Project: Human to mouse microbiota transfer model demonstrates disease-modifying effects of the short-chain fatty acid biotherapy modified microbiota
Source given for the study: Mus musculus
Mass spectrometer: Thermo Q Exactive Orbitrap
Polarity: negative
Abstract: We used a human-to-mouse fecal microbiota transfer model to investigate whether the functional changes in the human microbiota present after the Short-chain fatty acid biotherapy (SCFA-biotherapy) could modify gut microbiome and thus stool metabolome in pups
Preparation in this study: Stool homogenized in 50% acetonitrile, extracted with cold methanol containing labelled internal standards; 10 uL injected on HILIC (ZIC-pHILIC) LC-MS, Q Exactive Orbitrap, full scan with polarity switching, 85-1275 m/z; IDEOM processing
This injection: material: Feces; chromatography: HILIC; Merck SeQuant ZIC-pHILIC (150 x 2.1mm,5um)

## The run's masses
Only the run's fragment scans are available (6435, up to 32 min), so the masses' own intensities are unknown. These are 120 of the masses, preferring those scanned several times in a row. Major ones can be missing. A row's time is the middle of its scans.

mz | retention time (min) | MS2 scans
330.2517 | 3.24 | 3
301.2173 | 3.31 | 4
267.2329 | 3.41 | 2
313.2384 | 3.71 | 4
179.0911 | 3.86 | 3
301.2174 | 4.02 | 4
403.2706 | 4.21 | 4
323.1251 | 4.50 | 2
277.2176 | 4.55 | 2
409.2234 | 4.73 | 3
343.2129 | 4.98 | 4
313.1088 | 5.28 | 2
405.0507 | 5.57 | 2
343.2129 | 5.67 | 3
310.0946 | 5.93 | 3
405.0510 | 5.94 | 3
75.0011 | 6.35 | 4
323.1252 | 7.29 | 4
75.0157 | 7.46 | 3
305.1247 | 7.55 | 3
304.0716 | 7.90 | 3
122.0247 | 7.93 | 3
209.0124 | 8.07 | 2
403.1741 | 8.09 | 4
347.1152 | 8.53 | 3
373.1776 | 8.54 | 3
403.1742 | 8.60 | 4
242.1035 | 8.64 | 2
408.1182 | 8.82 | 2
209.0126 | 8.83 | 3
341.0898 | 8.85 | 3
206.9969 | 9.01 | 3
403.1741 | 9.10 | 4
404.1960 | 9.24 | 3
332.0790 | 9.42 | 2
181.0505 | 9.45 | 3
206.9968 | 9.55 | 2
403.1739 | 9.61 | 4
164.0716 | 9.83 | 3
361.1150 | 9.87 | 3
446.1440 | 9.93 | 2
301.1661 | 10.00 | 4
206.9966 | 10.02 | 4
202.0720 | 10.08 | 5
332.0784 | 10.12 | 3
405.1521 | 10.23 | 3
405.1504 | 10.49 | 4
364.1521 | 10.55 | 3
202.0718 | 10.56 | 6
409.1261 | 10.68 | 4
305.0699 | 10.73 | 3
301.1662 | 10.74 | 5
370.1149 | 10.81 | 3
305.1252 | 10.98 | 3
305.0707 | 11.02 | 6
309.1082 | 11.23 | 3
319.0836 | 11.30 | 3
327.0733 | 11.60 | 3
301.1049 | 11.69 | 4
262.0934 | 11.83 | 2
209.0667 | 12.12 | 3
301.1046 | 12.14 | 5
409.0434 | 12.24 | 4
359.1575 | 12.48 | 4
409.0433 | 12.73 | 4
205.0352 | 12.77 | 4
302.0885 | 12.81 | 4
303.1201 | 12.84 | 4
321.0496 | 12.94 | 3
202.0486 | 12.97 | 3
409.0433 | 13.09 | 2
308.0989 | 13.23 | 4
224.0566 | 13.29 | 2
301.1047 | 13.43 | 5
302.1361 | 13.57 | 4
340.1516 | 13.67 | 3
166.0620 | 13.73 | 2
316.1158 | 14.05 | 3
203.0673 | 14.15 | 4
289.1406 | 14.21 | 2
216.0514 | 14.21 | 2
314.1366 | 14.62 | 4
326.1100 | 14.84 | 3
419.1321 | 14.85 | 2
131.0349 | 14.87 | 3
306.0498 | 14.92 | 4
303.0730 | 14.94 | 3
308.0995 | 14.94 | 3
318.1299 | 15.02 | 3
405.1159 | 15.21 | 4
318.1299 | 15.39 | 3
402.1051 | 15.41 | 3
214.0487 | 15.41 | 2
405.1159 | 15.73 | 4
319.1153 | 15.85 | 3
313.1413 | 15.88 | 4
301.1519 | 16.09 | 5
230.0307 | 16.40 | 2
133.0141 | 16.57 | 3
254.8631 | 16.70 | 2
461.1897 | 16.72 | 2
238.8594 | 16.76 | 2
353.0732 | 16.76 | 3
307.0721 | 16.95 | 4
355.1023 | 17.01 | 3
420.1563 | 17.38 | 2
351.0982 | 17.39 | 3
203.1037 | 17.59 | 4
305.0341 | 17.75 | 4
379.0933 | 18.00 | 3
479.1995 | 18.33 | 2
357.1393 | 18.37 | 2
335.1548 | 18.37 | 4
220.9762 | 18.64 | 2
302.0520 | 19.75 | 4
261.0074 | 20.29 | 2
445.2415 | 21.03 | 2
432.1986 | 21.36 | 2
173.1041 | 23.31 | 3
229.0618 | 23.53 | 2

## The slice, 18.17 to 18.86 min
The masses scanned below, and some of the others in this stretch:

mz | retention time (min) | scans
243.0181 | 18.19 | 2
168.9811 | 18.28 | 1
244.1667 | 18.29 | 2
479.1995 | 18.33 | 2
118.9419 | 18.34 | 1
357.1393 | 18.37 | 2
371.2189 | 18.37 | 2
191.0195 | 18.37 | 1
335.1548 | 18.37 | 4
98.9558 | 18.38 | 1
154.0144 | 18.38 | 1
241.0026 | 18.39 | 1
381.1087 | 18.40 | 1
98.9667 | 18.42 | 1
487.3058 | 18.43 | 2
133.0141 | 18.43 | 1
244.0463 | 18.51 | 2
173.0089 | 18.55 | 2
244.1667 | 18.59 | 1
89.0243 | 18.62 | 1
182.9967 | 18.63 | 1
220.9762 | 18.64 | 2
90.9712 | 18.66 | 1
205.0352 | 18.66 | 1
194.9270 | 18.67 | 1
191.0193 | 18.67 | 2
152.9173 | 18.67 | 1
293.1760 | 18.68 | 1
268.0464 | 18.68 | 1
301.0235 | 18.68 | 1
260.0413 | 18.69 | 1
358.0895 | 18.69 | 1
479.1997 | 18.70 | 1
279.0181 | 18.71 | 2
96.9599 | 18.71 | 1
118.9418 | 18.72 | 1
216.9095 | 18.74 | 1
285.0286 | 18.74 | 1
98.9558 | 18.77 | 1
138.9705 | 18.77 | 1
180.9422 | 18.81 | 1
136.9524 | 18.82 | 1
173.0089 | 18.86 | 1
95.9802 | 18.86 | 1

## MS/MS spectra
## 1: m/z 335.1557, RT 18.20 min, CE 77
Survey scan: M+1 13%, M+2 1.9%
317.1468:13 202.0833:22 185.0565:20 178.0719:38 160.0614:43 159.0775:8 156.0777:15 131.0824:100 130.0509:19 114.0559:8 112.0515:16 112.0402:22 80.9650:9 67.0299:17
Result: Low-mass fragments fit 160.0614 C6H10NO4-, 131.0824 C5H11N2O2-, 130.0509 C5H8NO3-, 112.0402 C5H6NO2-, 67.0299 C3H3N2-.

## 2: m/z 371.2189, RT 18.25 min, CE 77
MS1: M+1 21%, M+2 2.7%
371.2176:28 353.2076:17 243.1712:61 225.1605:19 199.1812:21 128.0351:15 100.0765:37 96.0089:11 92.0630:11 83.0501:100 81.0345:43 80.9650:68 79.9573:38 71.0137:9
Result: Assigned product ions: 243.1712 C12H23N2O3-, 83.0501 C5H7O-, 81.0345 C5H5O-. Tentatively O=C(O)CCCCC(=O)NCCCCCCNC(=O)CCCCC(=O)O or a related isomer (C18H32N2O6, [M-H]-). (p = 0.52).
Chance of each structure for C18H32N2O6 [M-H]-: O=C(O)CCCCC(=O)NCCCCCCNC(=O)CCCCC(=O)O, p=44% | none of these, p=56%

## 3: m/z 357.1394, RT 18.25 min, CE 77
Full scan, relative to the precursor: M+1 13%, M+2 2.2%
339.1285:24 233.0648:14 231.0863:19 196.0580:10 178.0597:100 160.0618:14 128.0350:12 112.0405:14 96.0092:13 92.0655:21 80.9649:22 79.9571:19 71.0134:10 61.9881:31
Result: Precursor loses H2O to 339.1285. Low-mass fragments fit 128.0350 C5H6NO3-, 112.0405 C5H6NO2-, 96.0092 C4H2NO2-, 71.0134 C3H3O2-.

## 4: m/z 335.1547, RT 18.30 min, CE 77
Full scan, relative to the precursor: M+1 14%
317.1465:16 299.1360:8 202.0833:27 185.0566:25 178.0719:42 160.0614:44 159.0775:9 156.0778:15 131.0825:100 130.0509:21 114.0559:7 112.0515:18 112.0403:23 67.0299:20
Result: Low-mass fragments fit 131.0825 C5H11N2O2-, 130.0509 C5H8NO3-, 112.0515 C4H6N3O-, 112.0403 C5H6NO2-, 67.0299 C3H3N2-.

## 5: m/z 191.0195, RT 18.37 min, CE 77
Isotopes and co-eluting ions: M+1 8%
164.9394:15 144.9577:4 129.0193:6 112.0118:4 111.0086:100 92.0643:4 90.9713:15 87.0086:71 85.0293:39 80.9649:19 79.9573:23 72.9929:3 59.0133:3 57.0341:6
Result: Fragment formulas: 129.0193 C5H5O4-, 111.0086 C5H3O3-, 87.0086 C3H3O3-, 85.0293 C4H5O2-, 57.0341 C3H5O-. Likely Citric acid, O=C(O)CC(O)(CC(=O)O)C(=O)O or a close isomer (C6H8O7, [M-H]-). (p = 0.80). Class: Carboxylic acids and derivatives.
Chance of each structure for C6H8O7 [M-H]-: Citric acid, O=C(O)CC(O)(CC(=O)O)C(=O)O, p=45% | none of these, p=55%

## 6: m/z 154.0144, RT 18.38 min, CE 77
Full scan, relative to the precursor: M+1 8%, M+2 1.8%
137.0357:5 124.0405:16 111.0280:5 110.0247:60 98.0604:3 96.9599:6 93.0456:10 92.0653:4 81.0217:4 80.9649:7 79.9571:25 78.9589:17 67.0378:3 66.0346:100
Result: Fragments: 110.0247 C5H4NO2-, 66.0346 C4H4N-. C6H4NO4-; most likely C6H5NO4 as [M-H]-. No structure assigned. (p = 0.97).
Chance of each structure for C6H5NO4 [M-H]-: Citrazinic acid, O=C(O)c1cc(O)[nH]c(=O)c1, p=16% | 1H-pyrrole-3,4-dicarboxylic acid, O=C(O)c1c[nH]cc1C(=O)O, p=4% | none of these, p=80%

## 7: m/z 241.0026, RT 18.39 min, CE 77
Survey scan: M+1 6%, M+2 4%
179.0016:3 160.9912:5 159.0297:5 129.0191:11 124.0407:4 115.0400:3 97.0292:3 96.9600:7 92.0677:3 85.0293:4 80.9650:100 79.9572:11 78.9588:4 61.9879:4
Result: Fragments: 159.0297 C6H7O5-, 129.0191 C5H5O4-, 96.9600 HO4S-, 80.9650 HO3S-. C6H9O8S-; most likely C6H10O8S as [M-H]-. No structure assigned. (p = 0.95)

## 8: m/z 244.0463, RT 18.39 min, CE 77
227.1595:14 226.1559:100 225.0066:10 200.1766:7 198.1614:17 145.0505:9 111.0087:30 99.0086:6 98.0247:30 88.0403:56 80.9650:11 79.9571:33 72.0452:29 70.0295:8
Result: Assigned product ions: 98.0247 C4H4NO2-, 88.0403 C3H6NO2-. C9H10NO7-; most likely C9H11NO7 as [M-H]-. No structure assigned. Some main peaks are unassigned, so the spectrum may be mixed. The spectrum may be mixed.

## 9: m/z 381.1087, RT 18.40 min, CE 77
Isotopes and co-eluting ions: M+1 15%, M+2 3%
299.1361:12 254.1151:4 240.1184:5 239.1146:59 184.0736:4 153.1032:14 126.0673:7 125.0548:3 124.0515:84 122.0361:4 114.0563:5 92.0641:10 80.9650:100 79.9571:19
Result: Formula candidates: C12H21N4O8S-, score 0.53. The first would be C12H22N4O8S as [M-H]-. Under C12H21N4O8S-: assigned ions: 239.1146 C10H15N4O3-, 124.0515 C5H6N3O-, 80.9650 HO3S-.

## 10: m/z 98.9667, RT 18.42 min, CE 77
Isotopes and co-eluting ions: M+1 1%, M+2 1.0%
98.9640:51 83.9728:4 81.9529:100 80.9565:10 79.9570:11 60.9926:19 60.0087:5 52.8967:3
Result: Reads as inorganic or metal-containing ion. (p = 0.80)

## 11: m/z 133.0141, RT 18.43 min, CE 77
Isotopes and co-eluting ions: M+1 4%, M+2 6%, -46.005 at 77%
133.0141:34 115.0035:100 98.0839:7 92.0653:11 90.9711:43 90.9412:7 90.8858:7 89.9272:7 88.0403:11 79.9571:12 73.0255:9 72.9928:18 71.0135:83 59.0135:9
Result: Best ion formula, uncertain: C4H5O5-. This spectrum alone may not be enough to confirm it. (p = 0.77)

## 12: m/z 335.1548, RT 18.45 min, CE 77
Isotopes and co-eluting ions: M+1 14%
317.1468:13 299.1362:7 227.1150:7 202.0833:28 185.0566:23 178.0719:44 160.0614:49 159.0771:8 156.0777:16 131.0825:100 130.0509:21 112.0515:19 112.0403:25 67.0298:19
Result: Low-mass fragments fit 131.0825 C5H11N2O2-, 130.0509 C5H8NO3-, 112.0515 C4H6N3O-, 112.0403 C5H6NO2-, 67.0298 C3H3N2-.

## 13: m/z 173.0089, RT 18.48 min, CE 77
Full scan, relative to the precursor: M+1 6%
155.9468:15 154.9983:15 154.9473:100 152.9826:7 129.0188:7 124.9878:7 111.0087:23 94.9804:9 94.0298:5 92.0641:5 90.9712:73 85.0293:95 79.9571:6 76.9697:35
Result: Assigned product ions: 111.0087 C5H3O3-, 85.0293 C4H5O2-. C6H5O6-; most likely C6H6O6 as [M-H]-. No structure assigned. Some main peaks are unassigned, so the spectrum may be mixed.

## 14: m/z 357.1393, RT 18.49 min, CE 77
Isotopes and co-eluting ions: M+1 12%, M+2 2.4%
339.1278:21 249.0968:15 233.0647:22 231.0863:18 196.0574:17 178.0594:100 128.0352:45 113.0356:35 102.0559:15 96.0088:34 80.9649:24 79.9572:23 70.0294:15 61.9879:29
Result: Precursor loses H2O to 339.1278. Low-mass fragments fit 128.0352 C5H6NO3-, 113.0356 C4H5N2O2-, 102.0559 C4H8NO2-, 96.0088 C4H2NO2-, 70.0294 C3H4NO-.

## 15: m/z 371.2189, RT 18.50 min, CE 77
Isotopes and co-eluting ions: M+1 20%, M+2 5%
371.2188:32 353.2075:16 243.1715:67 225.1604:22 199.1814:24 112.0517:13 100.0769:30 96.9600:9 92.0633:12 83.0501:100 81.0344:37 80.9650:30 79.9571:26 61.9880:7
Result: Fragments: 243.1715 C12H23N2O3-, 83.0501 C5H7O-. Tentatively O=C(O)CCCCC(=O)NCCCCCCNC(=O)CCCCC(=O)O or a related isomer (C18H32N2O6, [M-H]-). (p = 0.52).
Chance of each structure for C18H32N2O6 [M-H]-: O=C(O)CCCCC(=O)NCCCCCCNC(=O)CCCCC(=O)O, p=45% | none of these, p=55%

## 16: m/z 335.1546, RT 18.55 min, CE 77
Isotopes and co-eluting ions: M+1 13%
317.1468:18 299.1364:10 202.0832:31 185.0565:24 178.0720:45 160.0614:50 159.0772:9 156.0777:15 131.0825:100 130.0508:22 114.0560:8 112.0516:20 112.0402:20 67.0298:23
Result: Low-mass fragments fit 131.0825 C5H11N2O2-, 130.0508 C5H8NO3-, 112.0516 C4H6N3O-, 112.0402 C5H6NO2-, 67.0298 C3H3N2-.

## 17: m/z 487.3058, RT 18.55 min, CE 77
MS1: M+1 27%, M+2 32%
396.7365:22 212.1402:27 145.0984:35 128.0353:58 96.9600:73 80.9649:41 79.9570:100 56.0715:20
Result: Low-mass fragments fit 145.0984 C6H13N2O2-, 128.0353 C5H6NO3-.

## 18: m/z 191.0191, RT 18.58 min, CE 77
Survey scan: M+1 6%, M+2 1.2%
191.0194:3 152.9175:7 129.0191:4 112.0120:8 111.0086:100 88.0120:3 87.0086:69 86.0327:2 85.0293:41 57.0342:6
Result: Assigned product ions: 129.0191 C5H5O4-, 111.0086 C5H3O3-, 87.0086 C3H3O3-, 85.0293 C4H5O2-, 57.0342 C3H5O-. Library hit: Citric acid; C6H8O7; [M-H]-; O=C(O)CC(O)(CC(=O)O)C(=O)O. Belongs to Organic acids and derivatives > Carboxylic acids and derivatives.

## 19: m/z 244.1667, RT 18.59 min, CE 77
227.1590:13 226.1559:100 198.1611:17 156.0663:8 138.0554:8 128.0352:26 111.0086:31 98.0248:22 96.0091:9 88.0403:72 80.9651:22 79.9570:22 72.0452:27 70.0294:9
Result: Peaks explained: 226.1559 C11H20N3O2-, 111.0086 C5H3O3-, 88.0403 C3H6NO2-. The ion is C11H22N3O3-. (p = 0.96) Class: Carboxylic acids and derivatives.

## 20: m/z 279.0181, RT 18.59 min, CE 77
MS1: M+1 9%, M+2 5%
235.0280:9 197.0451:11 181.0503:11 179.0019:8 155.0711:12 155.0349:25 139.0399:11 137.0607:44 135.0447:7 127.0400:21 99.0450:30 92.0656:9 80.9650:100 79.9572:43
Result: Fragment formulas: 155.0711 C8H11O3-, 155.0349 C7H7O4-, 137.0607 C8H9O2-, 127.0400 C6H7O3-, 99.0450 C5H7O2-, 80.9650 HO3S-. C9H11O8S-; most likely C9H12O8S as [M-H]-. No structure assigned. (p = 0.85)

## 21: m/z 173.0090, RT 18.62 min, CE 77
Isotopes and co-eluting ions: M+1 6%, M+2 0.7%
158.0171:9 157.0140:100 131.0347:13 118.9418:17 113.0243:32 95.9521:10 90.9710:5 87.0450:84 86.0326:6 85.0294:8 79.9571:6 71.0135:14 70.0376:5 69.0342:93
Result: Peaks explained: 85.0294 C4H5O2-, 71.0135 C3H3O2-. C6H5O6-; most likely C6H6O6 as [M-H]-. No structure assigned.

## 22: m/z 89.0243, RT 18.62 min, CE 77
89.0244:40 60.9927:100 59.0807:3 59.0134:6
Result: Fragment formulas: 60.9927 CHO3-, 59.0134 C2H3O2-. C3H5O3-; most likely C3H6O3 as [M-H]-. No structure assigned. (p = 0.86) The spectrum may be mixed.
Chance of each structure for C3H6O3 [M-H]-: Methoxyacetic acid, COCC(=O)O, p=35% | oxetane-2,2-diol, OC1(O)CCO1, p=12% | monoethyl carbonate, CCOC(=O)O, p=7% | Lactic acid, CC(O)C(=O)O, p=7% | none of these, p=39%

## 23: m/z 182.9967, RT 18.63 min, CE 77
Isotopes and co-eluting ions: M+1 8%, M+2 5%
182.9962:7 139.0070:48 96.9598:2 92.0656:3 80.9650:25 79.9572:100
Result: Fragment formulas: 139.0070 C3H7O4S-, 80.9650 HO3S-. C4H7O6S-; most likely C4H8O6S as [M-H]-. No structure assigned. (p = 0.96). Class: Organic sulfonic acids and derivatives.
Chance of each structure for C4H8O6S [M-H]-: O=C(O)OCCCS(=O)(=O)O (in silico), p=21% | none of these, p=79%

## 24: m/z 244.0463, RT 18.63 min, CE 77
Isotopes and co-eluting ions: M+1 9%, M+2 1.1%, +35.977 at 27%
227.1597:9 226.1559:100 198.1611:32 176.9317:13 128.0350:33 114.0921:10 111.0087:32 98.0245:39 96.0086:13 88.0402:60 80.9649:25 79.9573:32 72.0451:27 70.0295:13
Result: Fragment formulas: 128.0350 C5H6NO3-, 111.0087 C5H3O3-, 98.0245 C4H4NO2-, 88.0402 C3H6NO2-. C9H10NO7-; most likely C9H11NO7 as [M-H]-. No structure assigned. (p = 0.86) Class: Carboxylic acids and derivatives.

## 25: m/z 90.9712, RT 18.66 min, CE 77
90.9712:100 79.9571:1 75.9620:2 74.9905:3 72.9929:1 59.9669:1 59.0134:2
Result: Unknown.

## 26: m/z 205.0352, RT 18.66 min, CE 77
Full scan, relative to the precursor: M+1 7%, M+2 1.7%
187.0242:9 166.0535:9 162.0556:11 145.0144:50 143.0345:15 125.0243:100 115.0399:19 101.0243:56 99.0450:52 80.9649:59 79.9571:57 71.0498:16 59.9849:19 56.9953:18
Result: Assigned product ions: 125.0243 C6H5O3-, 101.0243 C4H5O3-. The ion is C7H9O7-. (p = 1.00) Class: Carboxylic acids and derivatives.

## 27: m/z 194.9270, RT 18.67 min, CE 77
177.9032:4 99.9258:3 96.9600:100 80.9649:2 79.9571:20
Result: Reads as inorganic or metal-containing ion. (p = 0.80)

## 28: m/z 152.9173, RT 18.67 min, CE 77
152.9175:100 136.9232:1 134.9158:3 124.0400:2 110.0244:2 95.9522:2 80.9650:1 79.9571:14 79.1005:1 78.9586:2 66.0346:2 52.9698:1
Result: Reads as inorganic or metal-containing ion. (p = 0.80)

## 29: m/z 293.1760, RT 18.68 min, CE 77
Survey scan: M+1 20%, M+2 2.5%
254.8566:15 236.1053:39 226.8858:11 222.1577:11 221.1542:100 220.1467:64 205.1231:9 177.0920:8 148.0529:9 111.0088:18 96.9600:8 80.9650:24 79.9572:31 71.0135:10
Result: C17H25O4-; most likely C17H26O4 as [M-H]-. No structure assigned. (p = 0.94).
Chance of each structure for C17H26O4 [M-H]-: CC(C)(C)C1=CC(O)(CCC(=O)O)C=C(C(C)(C)C)C1=O, p=35% | 2-(3,5-ditert-butyl-4-hydroxyphenoxy)propanoic acid, CC(Oc1cc(C(C)(C)C)c(O)c(C(C)(C)C)c1)C(=O)O, p=8% | none of these, p=57%

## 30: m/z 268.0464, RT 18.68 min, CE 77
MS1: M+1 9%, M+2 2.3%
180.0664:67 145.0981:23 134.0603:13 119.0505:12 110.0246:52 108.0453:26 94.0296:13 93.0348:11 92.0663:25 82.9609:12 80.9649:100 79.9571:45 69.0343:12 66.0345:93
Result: Low-mass fragments fit 110.0246 C5H4NO2-, 108.0453 C6H6NO-, 94.0296 C5H4NO-, 69.0343 C4H5O-, 66.0345 C4H4N-.

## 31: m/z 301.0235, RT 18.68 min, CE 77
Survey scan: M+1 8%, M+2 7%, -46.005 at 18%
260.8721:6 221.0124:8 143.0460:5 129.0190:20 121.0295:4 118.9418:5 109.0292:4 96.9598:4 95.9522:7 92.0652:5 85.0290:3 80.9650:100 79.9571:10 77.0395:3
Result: Fragment formulas: 221.0124 C7H9O6S-, 129.0190 C5H5O4-, 80.9650 HO3S-. Best ion formula, uncertain: C8H13O10S-. (p = 0.73)

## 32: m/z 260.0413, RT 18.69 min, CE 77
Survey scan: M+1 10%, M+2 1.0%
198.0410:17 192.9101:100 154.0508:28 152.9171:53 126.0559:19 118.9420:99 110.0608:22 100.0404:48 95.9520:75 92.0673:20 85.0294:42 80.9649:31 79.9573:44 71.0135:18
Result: Low-mass fragments fit 154.0508 C7H8NO3-, 126.0559 C6H8NO2-, 100.0404 C4H6NO2-, 85.0294 C4H5O2-, 71.0135 C3H3O2-.

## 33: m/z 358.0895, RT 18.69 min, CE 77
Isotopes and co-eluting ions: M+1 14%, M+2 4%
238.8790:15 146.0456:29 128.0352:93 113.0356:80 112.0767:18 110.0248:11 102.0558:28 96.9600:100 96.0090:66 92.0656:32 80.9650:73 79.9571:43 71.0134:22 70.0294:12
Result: Formula candidates: C14H20N3O4S2-, score 0.76. The first would be C14H21N3O4S2 as [M-H]-. Under C14H20N3O4S2-: fragments: 128.0352 C5H6NO3-, 113.0356 C4H5N2O2-, 96.9600 HO4S-.

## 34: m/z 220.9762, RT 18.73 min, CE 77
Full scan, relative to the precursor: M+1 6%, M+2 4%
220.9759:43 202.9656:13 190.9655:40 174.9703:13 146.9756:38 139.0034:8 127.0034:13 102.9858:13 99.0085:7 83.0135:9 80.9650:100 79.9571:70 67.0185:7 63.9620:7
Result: Assigned product ions: 190.9655 C5H3O6S-, 146.9756 C4H3O4S-, 127.0034 C5H3O4-, 80.9650 HO3S-. The ion is C6H5O7S-. (p = 1.00)

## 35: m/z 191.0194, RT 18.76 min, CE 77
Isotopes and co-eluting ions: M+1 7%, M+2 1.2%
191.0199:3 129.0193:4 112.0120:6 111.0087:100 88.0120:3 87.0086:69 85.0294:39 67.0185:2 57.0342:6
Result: Assigned product ions: 129.0193 C5H5O4-, 111.0087 C5H3O3-, 87.0086 C3H3O3-, 85.0294 C4H5O2-, 67.0185 C4H3O-, 57.0342 C3H5O-. [M-H]-, C6H8O7, O=C(O)CC(O)(CC(=O)O)C(=O)O, Citric acid [level 2]. Class: Organic acids and derivatives / Carboxylic acids and derivatives.

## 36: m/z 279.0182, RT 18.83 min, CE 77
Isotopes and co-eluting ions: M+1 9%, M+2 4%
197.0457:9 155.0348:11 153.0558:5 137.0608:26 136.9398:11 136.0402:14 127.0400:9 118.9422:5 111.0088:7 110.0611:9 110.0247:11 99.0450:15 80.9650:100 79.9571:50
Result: Fragments: 155.0348 C7H7O4-, 137.0608 C8H9O2-, 99.0450 C5H7O2-, 80.9650 HO3S-. C9H11O8S-; most likely C9H12O8S as [M-H]-. No structure assigned. (p = 0.85)

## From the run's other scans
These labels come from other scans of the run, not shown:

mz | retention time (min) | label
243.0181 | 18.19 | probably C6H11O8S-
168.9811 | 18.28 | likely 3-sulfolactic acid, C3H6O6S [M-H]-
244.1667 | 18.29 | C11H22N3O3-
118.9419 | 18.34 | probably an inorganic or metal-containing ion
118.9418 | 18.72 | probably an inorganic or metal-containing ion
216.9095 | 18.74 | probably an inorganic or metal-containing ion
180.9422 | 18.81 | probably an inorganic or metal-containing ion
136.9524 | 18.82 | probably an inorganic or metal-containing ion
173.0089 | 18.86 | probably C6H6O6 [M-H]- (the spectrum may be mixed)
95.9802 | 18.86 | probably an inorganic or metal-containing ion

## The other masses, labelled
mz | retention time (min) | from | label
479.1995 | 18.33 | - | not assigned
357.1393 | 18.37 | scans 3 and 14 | not assigned
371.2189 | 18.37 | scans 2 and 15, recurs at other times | tentatively O=C(O)CCCCC(=O)NCCCCCCNC(=O)CCCCC(=O)O or an isomer, C18H32N2O6 [M-H]-, usually a lab contaminant (perhaps background, or a peak's tail)
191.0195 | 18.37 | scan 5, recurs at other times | likely Citric acid or an isomer, C6H8O7 [M-H]- (perhaps background, or a peak's tail)
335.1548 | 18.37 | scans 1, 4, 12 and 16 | not assigned
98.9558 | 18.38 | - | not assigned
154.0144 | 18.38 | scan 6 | probably C6H5NO4 [M-H]-
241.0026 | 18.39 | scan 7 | probably C6H10O8S [M-H]-
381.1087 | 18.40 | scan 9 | not assigned
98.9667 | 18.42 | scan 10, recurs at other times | probably an inorganic or metal-containing ion (perhaps background, or a peak's tail)
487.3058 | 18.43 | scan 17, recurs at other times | not assigned (perhaps background, or a peak's tail)
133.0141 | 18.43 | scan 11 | tentatively C4H5O5-
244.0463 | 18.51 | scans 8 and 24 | probably C9H11NO7 [M-H]- (the spectrum may be mixed)
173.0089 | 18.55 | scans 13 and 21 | probably C6H6O6 [M-H]- (the spectrum may be mixed)
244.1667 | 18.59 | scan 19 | C11H22N3O3-
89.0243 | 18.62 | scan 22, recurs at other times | probably C3H6O3 [M-H]- (the spectrum may be mixed) (perhaps background, or a peak's tail)
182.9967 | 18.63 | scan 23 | probably C4H8O6S [M-H]-
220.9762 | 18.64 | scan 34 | C6H5O7S-
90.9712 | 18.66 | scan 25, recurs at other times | not assigned (perhaps background, or a peak's tail)
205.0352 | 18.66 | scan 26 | C7H9O7-
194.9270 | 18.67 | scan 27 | probably an inorganic or metal-containing ion
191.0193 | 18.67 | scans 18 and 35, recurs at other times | putatively Citric acid, C6H8O7 [M-H]- (perhaps background, or a peak's tail)
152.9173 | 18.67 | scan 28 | probably an inorganic or metal-containing ion
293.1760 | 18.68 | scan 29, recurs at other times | probably C17H26O4 [M-H]- (perhaps background, or a peak's tail)
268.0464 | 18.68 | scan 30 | not assigned
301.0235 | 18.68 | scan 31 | tentatively C8H13O10S-
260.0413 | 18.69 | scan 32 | not assigned
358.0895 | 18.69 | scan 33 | not assigned
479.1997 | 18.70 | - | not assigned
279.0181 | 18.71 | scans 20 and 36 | probably C9H12O8S [M-H]-
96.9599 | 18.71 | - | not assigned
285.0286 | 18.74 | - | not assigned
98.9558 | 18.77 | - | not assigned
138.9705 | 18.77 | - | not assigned